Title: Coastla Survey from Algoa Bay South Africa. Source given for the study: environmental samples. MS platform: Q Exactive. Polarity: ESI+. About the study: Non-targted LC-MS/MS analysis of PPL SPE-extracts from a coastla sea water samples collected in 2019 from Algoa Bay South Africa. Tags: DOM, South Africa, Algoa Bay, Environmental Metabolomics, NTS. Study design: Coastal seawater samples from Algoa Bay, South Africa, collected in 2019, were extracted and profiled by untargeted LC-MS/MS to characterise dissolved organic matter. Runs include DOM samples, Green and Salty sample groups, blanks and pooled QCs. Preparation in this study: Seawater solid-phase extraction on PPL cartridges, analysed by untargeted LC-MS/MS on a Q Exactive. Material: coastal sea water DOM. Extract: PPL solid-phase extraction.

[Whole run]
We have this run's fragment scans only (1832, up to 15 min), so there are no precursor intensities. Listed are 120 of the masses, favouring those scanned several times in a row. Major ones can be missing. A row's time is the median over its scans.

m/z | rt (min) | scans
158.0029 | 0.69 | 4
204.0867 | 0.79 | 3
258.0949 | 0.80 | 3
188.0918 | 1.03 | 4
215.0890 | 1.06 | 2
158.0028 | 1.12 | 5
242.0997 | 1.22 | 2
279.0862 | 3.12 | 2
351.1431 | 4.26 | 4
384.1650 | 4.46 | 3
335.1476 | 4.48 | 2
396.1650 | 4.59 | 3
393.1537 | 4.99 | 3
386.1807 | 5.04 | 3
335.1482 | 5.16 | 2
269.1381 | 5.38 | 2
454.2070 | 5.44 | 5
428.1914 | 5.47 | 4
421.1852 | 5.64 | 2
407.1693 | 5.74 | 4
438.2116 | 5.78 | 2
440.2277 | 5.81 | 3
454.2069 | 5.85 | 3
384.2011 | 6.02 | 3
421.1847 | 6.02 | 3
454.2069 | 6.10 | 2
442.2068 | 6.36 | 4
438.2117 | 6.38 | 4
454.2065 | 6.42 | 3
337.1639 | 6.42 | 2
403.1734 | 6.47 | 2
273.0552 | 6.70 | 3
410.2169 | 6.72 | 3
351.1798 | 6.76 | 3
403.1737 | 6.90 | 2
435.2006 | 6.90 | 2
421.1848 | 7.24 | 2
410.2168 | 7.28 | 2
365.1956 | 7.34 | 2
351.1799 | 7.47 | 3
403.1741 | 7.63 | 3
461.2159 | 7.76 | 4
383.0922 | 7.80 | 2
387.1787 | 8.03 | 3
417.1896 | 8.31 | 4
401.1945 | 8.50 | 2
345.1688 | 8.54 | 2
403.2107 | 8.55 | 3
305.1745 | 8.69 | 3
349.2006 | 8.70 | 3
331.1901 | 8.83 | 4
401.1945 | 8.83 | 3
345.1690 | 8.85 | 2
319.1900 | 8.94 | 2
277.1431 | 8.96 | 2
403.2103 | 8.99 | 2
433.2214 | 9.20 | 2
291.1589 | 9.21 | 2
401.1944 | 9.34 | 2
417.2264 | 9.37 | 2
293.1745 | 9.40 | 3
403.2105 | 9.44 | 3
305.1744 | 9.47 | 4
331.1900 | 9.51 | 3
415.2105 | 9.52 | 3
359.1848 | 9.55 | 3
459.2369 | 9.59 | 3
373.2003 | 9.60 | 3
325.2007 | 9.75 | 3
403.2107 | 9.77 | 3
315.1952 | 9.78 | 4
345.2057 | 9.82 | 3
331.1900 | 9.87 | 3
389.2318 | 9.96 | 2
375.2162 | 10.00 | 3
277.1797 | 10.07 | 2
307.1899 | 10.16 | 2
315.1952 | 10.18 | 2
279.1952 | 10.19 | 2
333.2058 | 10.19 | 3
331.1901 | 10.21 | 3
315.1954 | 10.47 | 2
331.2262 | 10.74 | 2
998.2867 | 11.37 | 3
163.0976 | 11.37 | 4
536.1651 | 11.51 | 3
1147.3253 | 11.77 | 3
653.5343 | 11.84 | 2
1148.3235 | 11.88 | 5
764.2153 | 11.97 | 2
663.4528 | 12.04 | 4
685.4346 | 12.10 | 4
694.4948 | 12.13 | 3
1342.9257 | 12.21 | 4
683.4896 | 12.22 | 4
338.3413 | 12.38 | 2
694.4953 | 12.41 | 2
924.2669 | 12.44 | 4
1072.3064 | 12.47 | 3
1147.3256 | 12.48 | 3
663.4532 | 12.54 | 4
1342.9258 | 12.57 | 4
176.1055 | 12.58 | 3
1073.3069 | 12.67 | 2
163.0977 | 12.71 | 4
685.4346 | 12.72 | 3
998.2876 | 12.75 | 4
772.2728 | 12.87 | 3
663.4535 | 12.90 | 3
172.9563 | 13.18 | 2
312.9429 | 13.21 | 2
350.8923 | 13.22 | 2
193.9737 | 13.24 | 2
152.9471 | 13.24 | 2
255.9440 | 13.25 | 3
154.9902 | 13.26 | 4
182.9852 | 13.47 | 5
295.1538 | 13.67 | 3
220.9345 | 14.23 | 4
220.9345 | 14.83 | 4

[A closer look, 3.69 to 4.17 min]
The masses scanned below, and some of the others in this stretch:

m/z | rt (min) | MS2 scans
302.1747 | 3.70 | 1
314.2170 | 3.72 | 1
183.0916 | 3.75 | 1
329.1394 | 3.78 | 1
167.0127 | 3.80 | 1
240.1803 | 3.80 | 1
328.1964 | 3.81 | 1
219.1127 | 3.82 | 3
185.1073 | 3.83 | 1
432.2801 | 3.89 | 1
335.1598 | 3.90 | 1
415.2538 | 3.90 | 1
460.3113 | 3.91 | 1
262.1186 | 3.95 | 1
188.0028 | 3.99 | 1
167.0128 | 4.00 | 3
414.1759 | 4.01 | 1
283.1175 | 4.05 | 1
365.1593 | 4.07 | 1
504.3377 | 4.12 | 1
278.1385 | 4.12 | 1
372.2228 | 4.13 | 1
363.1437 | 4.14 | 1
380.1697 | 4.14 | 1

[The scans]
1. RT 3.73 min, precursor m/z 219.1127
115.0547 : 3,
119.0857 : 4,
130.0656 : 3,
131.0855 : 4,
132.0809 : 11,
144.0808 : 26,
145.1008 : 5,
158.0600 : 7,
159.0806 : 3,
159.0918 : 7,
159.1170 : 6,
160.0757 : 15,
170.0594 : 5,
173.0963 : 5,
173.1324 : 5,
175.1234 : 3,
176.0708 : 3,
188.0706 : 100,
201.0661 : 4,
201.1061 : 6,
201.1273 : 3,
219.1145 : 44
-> Likely formula C12H14N2O2 ([M+H]+, ion C12H15N2O2+). Estimated probability 0.92.
Fragment ions: 132.0809 C9H10N+ loss of C3H5NO2; 144.0808 C10H10N+ loss of C2H5NO2; 158.0600 C10H8NO+ loss of C2H7NO; 159.0918 C10H11N2+ loss of C2H4O2; 160.0757 C10H10NO+ loss of C2H5NO; 170.0594 C11H8NO+; 188.0706 C11H10NO2+ loss of CH5N; 219.1145 C12H15N2O2+ (precursor)

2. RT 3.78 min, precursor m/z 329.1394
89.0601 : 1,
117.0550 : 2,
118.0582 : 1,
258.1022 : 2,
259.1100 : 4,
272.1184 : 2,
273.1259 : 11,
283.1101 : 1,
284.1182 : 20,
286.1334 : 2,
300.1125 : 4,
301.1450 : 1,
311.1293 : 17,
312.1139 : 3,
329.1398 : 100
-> Likely formula C20H16N4O ([M+H]+, ion C20H17N4O+). Estimated probability 0.93.
Possible structures for C20H16N4O [M+H]+ (probability): 0.06 O=C1NCCCc2[nH]c3c(ccc4cnc(-c5cccnc5)cc43)c21; 0.05 O=C1NCCc2c(-c3[nH]c4cccc5c4c3CN5)[nH]c3cccc1c23 (in silico); 0.04 Cn1ncc2c1CCc1c-2c2c(c3c1[nH]c1ccccc13)CNC2=O; 0.85 something else
Fragment ions: 258.1022 C17H12N3+ loss of C3H5NO; 259.1100 C17H13N3+•; 272.1184 C18H14N3+ loss of C2H3NO; 273.1259 C18H15N3+•; 284.1182 C19H14N3+ loss of CH3NO; 286.1334 C19H16N3+ loss of HNCO; 311.1293 C20H15N4+ loss of H2O; 312.1139 C20H14N3O+ loss of NH3; 329.1398 C20H17N4O+ (precursor)

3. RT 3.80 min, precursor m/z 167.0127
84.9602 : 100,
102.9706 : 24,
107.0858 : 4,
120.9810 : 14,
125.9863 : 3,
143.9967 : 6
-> Reads as inorganic or metal-containing ion. Estimated probability 0.80.

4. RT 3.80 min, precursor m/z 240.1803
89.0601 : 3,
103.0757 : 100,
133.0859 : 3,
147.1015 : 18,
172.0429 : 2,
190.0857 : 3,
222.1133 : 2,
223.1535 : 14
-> Best structure, with high confidence: Tetraglyme, COCCOCCOCCOCCOC (C10H22O5, [M+NH4]+). Estimated probability 0.97. Likely class: Organooxygen compounds.
Possible structures for C10H22O5 [M+NH4]+ (probability): 0.97 Tetraglyme, COCCOCCOCCOCCOC; 0.03 something else
Fragment ions: 103.0757 C5H11O2+; 147.1015 C7H15O3+; 223.1535 C10H23O5+ loss of NH3

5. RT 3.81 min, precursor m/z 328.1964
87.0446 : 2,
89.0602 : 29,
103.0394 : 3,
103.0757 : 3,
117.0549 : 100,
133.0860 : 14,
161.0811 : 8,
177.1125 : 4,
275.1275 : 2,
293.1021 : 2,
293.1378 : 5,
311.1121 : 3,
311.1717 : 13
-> [M+NH4]+ of C13H26O8; a weak lead is COC(=O)COCCOCCOCCOCCOCCO or something close to it. Estimated probability 0.52.
Possible structures for C13H26O8 [M+NH4]+ (probability): 0.24 COC(=O)COCCOCCOCCOCCOCCO; 0.76 something else
Fragment ions: 89.0602 C4H9O2+; 117.0549 C5H9O3+; 161.0811 C7H13O4+; 177.1125 C8H17O4+; 311.1717 C13H27O8+ loss of NH3

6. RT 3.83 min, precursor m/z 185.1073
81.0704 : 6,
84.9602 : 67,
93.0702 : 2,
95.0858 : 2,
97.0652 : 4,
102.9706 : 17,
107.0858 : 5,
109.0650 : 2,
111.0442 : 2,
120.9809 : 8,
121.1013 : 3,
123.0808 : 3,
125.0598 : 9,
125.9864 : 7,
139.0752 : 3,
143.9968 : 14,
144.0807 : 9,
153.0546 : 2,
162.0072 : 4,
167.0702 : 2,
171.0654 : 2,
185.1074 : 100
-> Tentative composition C12H13N2+.

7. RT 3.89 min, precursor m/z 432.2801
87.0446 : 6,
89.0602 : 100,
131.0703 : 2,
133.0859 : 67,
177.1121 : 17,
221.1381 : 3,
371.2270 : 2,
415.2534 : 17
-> Likely Nonaethylene glycol, OCCOCCOCCOCCOCCOCCOCCOCCOCCO (C18H38O10, [M+NH4]+). Estimated probability 0.88. Likely class: Organooxygen compounds.
Possible structures for C18H38O10 [M+NH4]+ (probability): 0.88 Nonaethylene glycol, OCCOCCOCCOCCOCCOCCOCCOCCOCCO; 0.12 something else
Fragment ions: 87.0446 C4H7O2+; 89.0602 C4H9O2+; 177.1121 C8H17O4+; 415.2534 C18H39O10+ loss of NH3

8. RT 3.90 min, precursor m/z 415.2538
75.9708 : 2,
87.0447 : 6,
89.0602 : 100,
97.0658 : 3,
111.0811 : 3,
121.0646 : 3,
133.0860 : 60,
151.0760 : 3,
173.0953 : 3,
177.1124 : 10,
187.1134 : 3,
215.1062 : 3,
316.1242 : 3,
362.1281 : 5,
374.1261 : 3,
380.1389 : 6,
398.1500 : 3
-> Appears at about the same time as scan 7, and the two masses fit one molecule, C18H38O10, as [M+NH4]+ there and [M+H]+ here. Best structure, with high confidence: Nonaethylene glycol, OCCOCCOCCOCCOCCOCCOCCOCCOCCO (C18H38O10, [M+H]+). Estimated probability 0.90. Likely class: Organooxygen compounds.
Possible structures for C18H38O10 [M+H]+ (probability): 0.90 Nonaethylene glycol, OCCOCCOCCOCCOCCOCCOCCOCCOCCO; 0.10 something else
Fragment ions: 87.0447 C4H7O2+; 89.0602 C4H9O2+; 177.1124 C8H17O4+

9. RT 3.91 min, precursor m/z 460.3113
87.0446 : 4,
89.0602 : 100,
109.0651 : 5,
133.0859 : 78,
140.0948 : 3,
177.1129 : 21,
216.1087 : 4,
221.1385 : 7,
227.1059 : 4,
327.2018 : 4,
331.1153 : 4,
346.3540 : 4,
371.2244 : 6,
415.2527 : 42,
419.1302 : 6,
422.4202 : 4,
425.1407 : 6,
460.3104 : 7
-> [M+NH4]+ of C20H42O10; best candidate, uncertain: PEG-10EO, CCOCCOCCOCCOCCOCCOCCOCCOCCOCCO. Estimated probability 0.53. Likely class: Organooxygen compounds.
Possible structures for C20H42O10 [M+NH4]+ (probability): 0.53 PEG-10EO, CCOCCOCCOCCOCCOCCOCCOCCOCCOCCO; 0.47 something else
Fragment ions: 87.0446 C4H7O2+; 89.0602 C4H9O2+; 109.0651 C7H9O+; 177.1129 C8H17O4+; 221.1385 C10H21O5+; 460.3104 C20H46NO10+ (precursor)

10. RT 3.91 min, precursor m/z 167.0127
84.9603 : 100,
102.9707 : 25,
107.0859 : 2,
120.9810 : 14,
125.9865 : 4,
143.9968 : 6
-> Reads as inorganic or metal-containing ion. Estimated probability 0.80.

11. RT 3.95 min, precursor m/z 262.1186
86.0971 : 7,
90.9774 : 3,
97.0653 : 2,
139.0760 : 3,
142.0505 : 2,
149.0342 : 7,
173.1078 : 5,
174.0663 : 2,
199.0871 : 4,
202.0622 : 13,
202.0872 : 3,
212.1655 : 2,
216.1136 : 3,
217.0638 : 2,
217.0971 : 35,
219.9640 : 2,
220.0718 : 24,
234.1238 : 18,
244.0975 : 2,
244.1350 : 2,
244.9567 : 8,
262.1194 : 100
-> [M+H]+ of C13H15N3O3. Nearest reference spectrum Imazapyr, CC(C)C1(C)N=C(c2ncccc2C(=O)O)NC1=O; the fit is partial, so an isomer is as likely.
Fragment ions: 86.0971 C5H12N+; 97.0653 C6H9O+; 149.0342 C7H5N2O2+; 173.1078 C11H13N2+ loss of C2H3NO3; 174.0663 C9H8N3O+ loss of C4H8O2; 199.0871 C12H11N2O+ loss of CH5NO2; 202.0622 C10H8N3O2+ loss of C3H8O; 216.1136 C12H14N3O+ loss of CH2O2; 217.0971 C12H13N2O2+ loss of CH3NO; 220.0718 C10H10N3O3+ loss of C3H6; 234.1238 C12H16N3O2+ loss of CO; 262.1194 C13H16N3O3+ (precursor)

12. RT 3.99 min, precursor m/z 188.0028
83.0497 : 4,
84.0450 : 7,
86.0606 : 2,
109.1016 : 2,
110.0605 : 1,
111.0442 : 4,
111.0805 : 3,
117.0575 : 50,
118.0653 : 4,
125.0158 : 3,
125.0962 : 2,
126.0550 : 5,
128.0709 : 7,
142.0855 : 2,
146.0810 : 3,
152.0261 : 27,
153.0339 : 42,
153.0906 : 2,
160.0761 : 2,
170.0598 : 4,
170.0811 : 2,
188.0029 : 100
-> The ion is C8H8Cl2N+. Estimated probability 0.99.
Fragment ions: 118.0653 C8H8N+ loss of Cl2; 125.0158 C7H6Cl+ loss of CH2ClN; 152.0261 C8H7ClN+ loss of HCl; 153.0339 C8H8ClN+•; 188.0029 C8H8Cl2N+ (precursor)

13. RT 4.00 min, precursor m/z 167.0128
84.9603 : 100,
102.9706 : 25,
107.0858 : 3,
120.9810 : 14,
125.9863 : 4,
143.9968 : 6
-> Reads as inorganic or metal-containing ion. Estimated probability 0.80.

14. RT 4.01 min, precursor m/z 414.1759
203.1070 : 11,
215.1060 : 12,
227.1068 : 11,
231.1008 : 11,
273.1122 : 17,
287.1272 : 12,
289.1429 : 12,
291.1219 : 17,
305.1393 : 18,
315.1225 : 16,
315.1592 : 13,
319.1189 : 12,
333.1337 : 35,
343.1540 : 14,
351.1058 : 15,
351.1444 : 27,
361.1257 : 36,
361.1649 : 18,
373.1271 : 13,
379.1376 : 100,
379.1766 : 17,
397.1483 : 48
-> Likely formula C19H24O9 ([M+NH4]+, ion C19H28NO9+).

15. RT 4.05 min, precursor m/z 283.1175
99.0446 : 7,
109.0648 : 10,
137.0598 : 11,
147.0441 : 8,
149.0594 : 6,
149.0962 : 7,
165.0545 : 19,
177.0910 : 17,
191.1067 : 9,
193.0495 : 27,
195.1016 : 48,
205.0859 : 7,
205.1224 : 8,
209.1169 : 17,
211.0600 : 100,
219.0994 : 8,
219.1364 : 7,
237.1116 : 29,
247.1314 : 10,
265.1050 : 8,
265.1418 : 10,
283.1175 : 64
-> The ion is C14H19O6+. Estimated probability 0.99.
Possible structures for C14H18O6 [M+H]+ (probability): 0.10 CC1CCC2C(=O)C(=O)OC3OC4(C)CCC1C32OO4; 0.90 something else
Fragment ions: 99.0446 C5H7O2+; 109.0648 C7H9O+; 137.0598 C8H9O2+; 147.0441 C9H7O2+; 149.0594 C9H9O2+; 149.0962 C10H13O+; 165.0545 C9H9O3+; 177.0910 C11H13O2+; 191.1067 C12H15O2+ loss of C2H4O4; 193.0495 C10H9O4+ loss of C4H10O2; 195.1016 C11H15O3+ loss of C3H4O3; 205.0859 C12H13O3+ loss of C2H6O3; 205.1224 C13H17O2+ loss of CH2O4; 209.1169 C12H17O3+ loss of C2H2O3; 211.0600 C10H11O5+ loss of C4H8O; 237.1116 C13H17O4+ loss of CH2O2; 283.1175 C14H19O6+ (precursor)

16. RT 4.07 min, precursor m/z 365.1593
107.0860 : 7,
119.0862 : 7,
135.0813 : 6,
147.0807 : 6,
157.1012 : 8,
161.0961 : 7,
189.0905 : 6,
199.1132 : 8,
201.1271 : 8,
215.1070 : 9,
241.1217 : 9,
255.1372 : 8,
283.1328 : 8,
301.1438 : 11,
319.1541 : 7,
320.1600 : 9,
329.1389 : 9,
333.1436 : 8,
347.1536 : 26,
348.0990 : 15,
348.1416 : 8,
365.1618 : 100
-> The ion is C19H25O7+. Estimated probability 0.97.
Possible structures for C19H24O7 [M+H]+ (probability): 0.08 Nagilactone B, CC(C)c1oc(=O)cc2c1C(O)C1OC(=O)C3(C)CC(O)C(O)C2(C)C13; 0.05 6alpha-hydroxyeurycomalactone, CC1=CC(=O)C(O)C2(C)C1C(O)C(=O)C1(C)C3C(=O)OC(C3C)C(O)C12; 0.87 something else
Fragment ions: 107.0860 C8H11+; 119.0862 C9H11+; 147.0807 C10H11O+; 157.1012 C12H13+; 161.0961 C11H13O+; 189.0905 C12H13O2+; 201.1271 C14H17O+; 215.1070 C14H15O2+; 241.1217 C16H17O2+; 283.1328 C18H19O3+; 301.1438 C18H21O4+ loss of CH2O2 + H2O; 319.1541 C18H23O5+ loss of CH2O2; 329.1389 C19H21O5+ loss of 2 H2O; 365.1618 C19H25O7+ (precursor)

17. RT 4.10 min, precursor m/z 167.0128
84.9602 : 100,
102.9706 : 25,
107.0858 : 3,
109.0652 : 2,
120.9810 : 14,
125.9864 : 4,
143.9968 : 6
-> Reads as inorganic or metal-containing ion. Estimated probability 0.80.

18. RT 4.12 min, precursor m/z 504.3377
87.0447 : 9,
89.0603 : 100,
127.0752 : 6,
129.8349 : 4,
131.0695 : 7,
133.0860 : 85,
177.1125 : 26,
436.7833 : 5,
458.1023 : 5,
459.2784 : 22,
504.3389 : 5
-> Likely formula C22H46O11 ([M+NH4]+, ion C22H50NO11+). Estimated probability 0.93. Likely class: Organooxygen compounds.
Possible structures for C22H46O11 [M+NH4]+ (probability): 0.62 CCOCCOCCOCCOCCOCCOCCOCCOCCOCCOCCO; 0.03 OCCOCCOCCOCCOCCCCOCCOCCOCCOCCOCCO; 0.35 something else
Fragment ions: 87.0447 C4H7O2+; 89.0603 C4H9O2+; 127.0752 C7H11O2+; 131.0695 C6H11O3+; 177.1125 C8H17O4+; 504.3389 C22H50NO11+ (precursor)

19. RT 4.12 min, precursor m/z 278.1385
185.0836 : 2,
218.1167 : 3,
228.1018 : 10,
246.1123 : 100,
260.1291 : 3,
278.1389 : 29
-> Likely formula C15H19NO4 ([M+H]+, ion C15H20NO4+). Estimated probability 0.88.
Fragment ions: 228.1018 C14H14NO2+; 246.1123 C14H16NO3+ loss of CH4O; 278.1389 C15H20NO4+ (precursor)

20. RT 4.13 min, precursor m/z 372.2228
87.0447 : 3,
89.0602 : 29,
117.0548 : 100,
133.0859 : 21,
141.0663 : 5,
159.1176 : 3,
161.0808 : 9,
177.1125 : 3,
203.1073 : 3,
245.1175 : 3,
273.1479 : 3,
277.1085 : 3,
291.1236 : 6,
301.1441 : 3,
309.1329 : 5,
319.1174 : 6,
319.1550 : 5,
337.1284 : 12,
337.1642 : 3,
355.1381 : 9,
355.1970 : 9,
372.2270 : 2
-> [M+NH4]+ of C15H30O9; a weak lead is COC(=O)COCCOCCOCCOCCOCCOCCO or something close to it. Estimated probability 0.51. Likely class: Carboxylic acids and derivatives.
Possible structures for C15H30O9 [M+NH4]+ (probability): 0.17 COC(=O)COCCOCCOCCOCCOCCOCCO; 0.04 O=C(O)CCOCCOCCOCCOCCOCCOCCO; 0.79 something else
Fragment ions: 89.0602 C4H9O2+; 117.0548 C5H9O3+; 161.0808 C7H13O4+; 355.1970 C15H31O9+ loss of NH3; 372.2270 C15H34NO9+ (precursor)

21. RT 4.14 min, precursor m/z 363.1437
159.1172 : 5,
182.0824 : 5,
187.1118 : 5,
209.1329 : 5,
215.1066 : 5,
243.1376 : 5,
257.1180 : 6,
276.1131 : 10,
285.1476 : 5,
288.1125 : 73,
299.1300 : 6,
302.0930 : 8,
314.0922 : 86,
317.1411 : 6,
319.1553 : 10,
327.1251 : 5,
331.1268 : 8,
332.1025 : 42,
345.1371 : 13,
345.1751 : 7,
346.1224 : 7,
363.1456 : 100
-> The ion is C19H23O7+. A better scan would help confirm this. Some main peaks are unassigned, so the spectrum may be mixed.

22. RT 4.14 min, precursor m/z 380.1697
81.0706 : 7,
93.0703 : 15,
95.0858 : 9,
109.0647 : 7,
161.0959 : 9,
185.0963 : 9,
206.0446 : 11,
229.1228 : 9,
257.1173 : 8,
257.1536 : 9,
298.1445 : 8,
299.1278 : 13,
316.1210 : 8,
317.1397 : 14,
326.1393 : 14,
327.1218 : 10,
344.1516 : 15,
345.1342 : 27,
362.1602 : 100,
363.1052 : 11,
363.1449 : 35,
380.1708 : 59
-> The ion is C19H26NO7+. Estimated probability 1.00.
Fragment ions: 81.0706 C6H9+; 93.0703 C7H9+; 95.0858 C7H11+; 109.0647 C7H9O+; 161.0959 C11H13O+; 185.0963 C13H13O+; 206.0446 C10H8NO4+; 229.1228 C15H17O2+; 257.1173 C16H17O3+; 257.1536 C17H21O2+; 298.1445 C18H20NO3+; 299.1278 C18H19O4+; 317.1397 C18H21O5+ loss of CH5NO2; 326.1393 C19H20NO4+ loss of 3 H2O; 345.1342 C19H21O6+ loss of H2O + NH3; 362.1602 C19H24NO6+ loss of H2O; 363.1449 C19H23O7+ loss of NH3; 380.1708 C19H26NO7+ (precursor)

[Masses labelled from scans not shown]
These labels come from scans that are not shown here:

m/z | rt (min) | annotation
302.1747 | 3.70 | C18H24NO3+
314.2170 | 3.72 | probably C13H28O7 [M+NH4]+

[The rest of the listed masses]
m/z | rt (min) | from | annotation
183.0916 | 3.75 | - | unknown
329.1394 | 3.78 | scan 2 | probably C20H16N4O [M+H]+
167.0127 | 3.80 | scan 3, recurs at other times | probably an inorganic or metal-containing ion (perhaps background, or a peak's tail)
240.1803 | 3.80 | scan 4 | Tetraglyme, C10H22O5 [M+NH4]+, usually a lab contaminant
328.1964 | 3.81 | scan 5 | tentatively COC(=O)COCCOCCOCCOCCOCCO or an isomer, C13H26O8 [M+NH4]+, usually a lab contaminant
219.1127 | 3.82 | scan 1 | probably C12H14N2O2 [M+H]+
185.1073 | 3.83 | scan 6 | tentatively C12H13N2+
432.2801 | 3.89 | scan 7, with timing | probably [M+NH4]+ of the molecule that gives 415.2538 (Nonaethylene glycol), usually a lab contaminant
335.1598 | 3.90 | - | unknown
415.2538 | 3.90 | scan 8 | Nonaethylene glycol, C18H38O10 [M+H]+, usually a lab contaminant
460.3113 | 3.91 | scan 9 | tentatively PEG-10EO, C20H42O10 [M+NH4]+, usually a lab contaminant
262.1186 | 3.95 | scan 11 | tentatively Imazapyr or an isomer, C13H15N3O3 [M+H]+
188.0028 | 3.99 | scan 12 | C8H8Cl2N+
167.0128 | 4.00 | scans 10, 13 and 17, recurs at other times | probably an inorganic or metal-containing ion (perhaps background, or a peak's tail)
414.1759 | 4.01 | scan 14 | probably C19H24O9 [M+NH4]+
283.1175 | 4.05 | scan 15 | C14H19O6+
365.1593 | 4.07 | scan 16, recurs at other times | C19H25O7+ (perhaps background, or a peak's tail)
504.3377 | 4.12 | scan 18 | probably C22H46O11 [M+NH4]+, in a PEG-type series, so probably a contaminant
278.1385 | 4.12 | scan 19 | probably C15H19NO4 [M+H]+
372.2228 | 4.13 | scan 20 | tentatively COC(=O)COCCOCCOCCOCCOCCOCCO or an isomer, C15H30O9 [M+NH4]+, usually a lab contaminant
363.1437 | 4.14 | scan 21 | probably C19H23O7+ (the spectrum may be mixed)
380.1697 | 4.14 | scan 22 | C19H26NO7+

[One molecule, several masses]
- At 3.90 min, 2 masses probably come from one molecule, Nonaethylene glycol (C18H38O10), usually a lab contaminant: 415.2538 [M+H]+ and 432.2801 [M+NH4]+.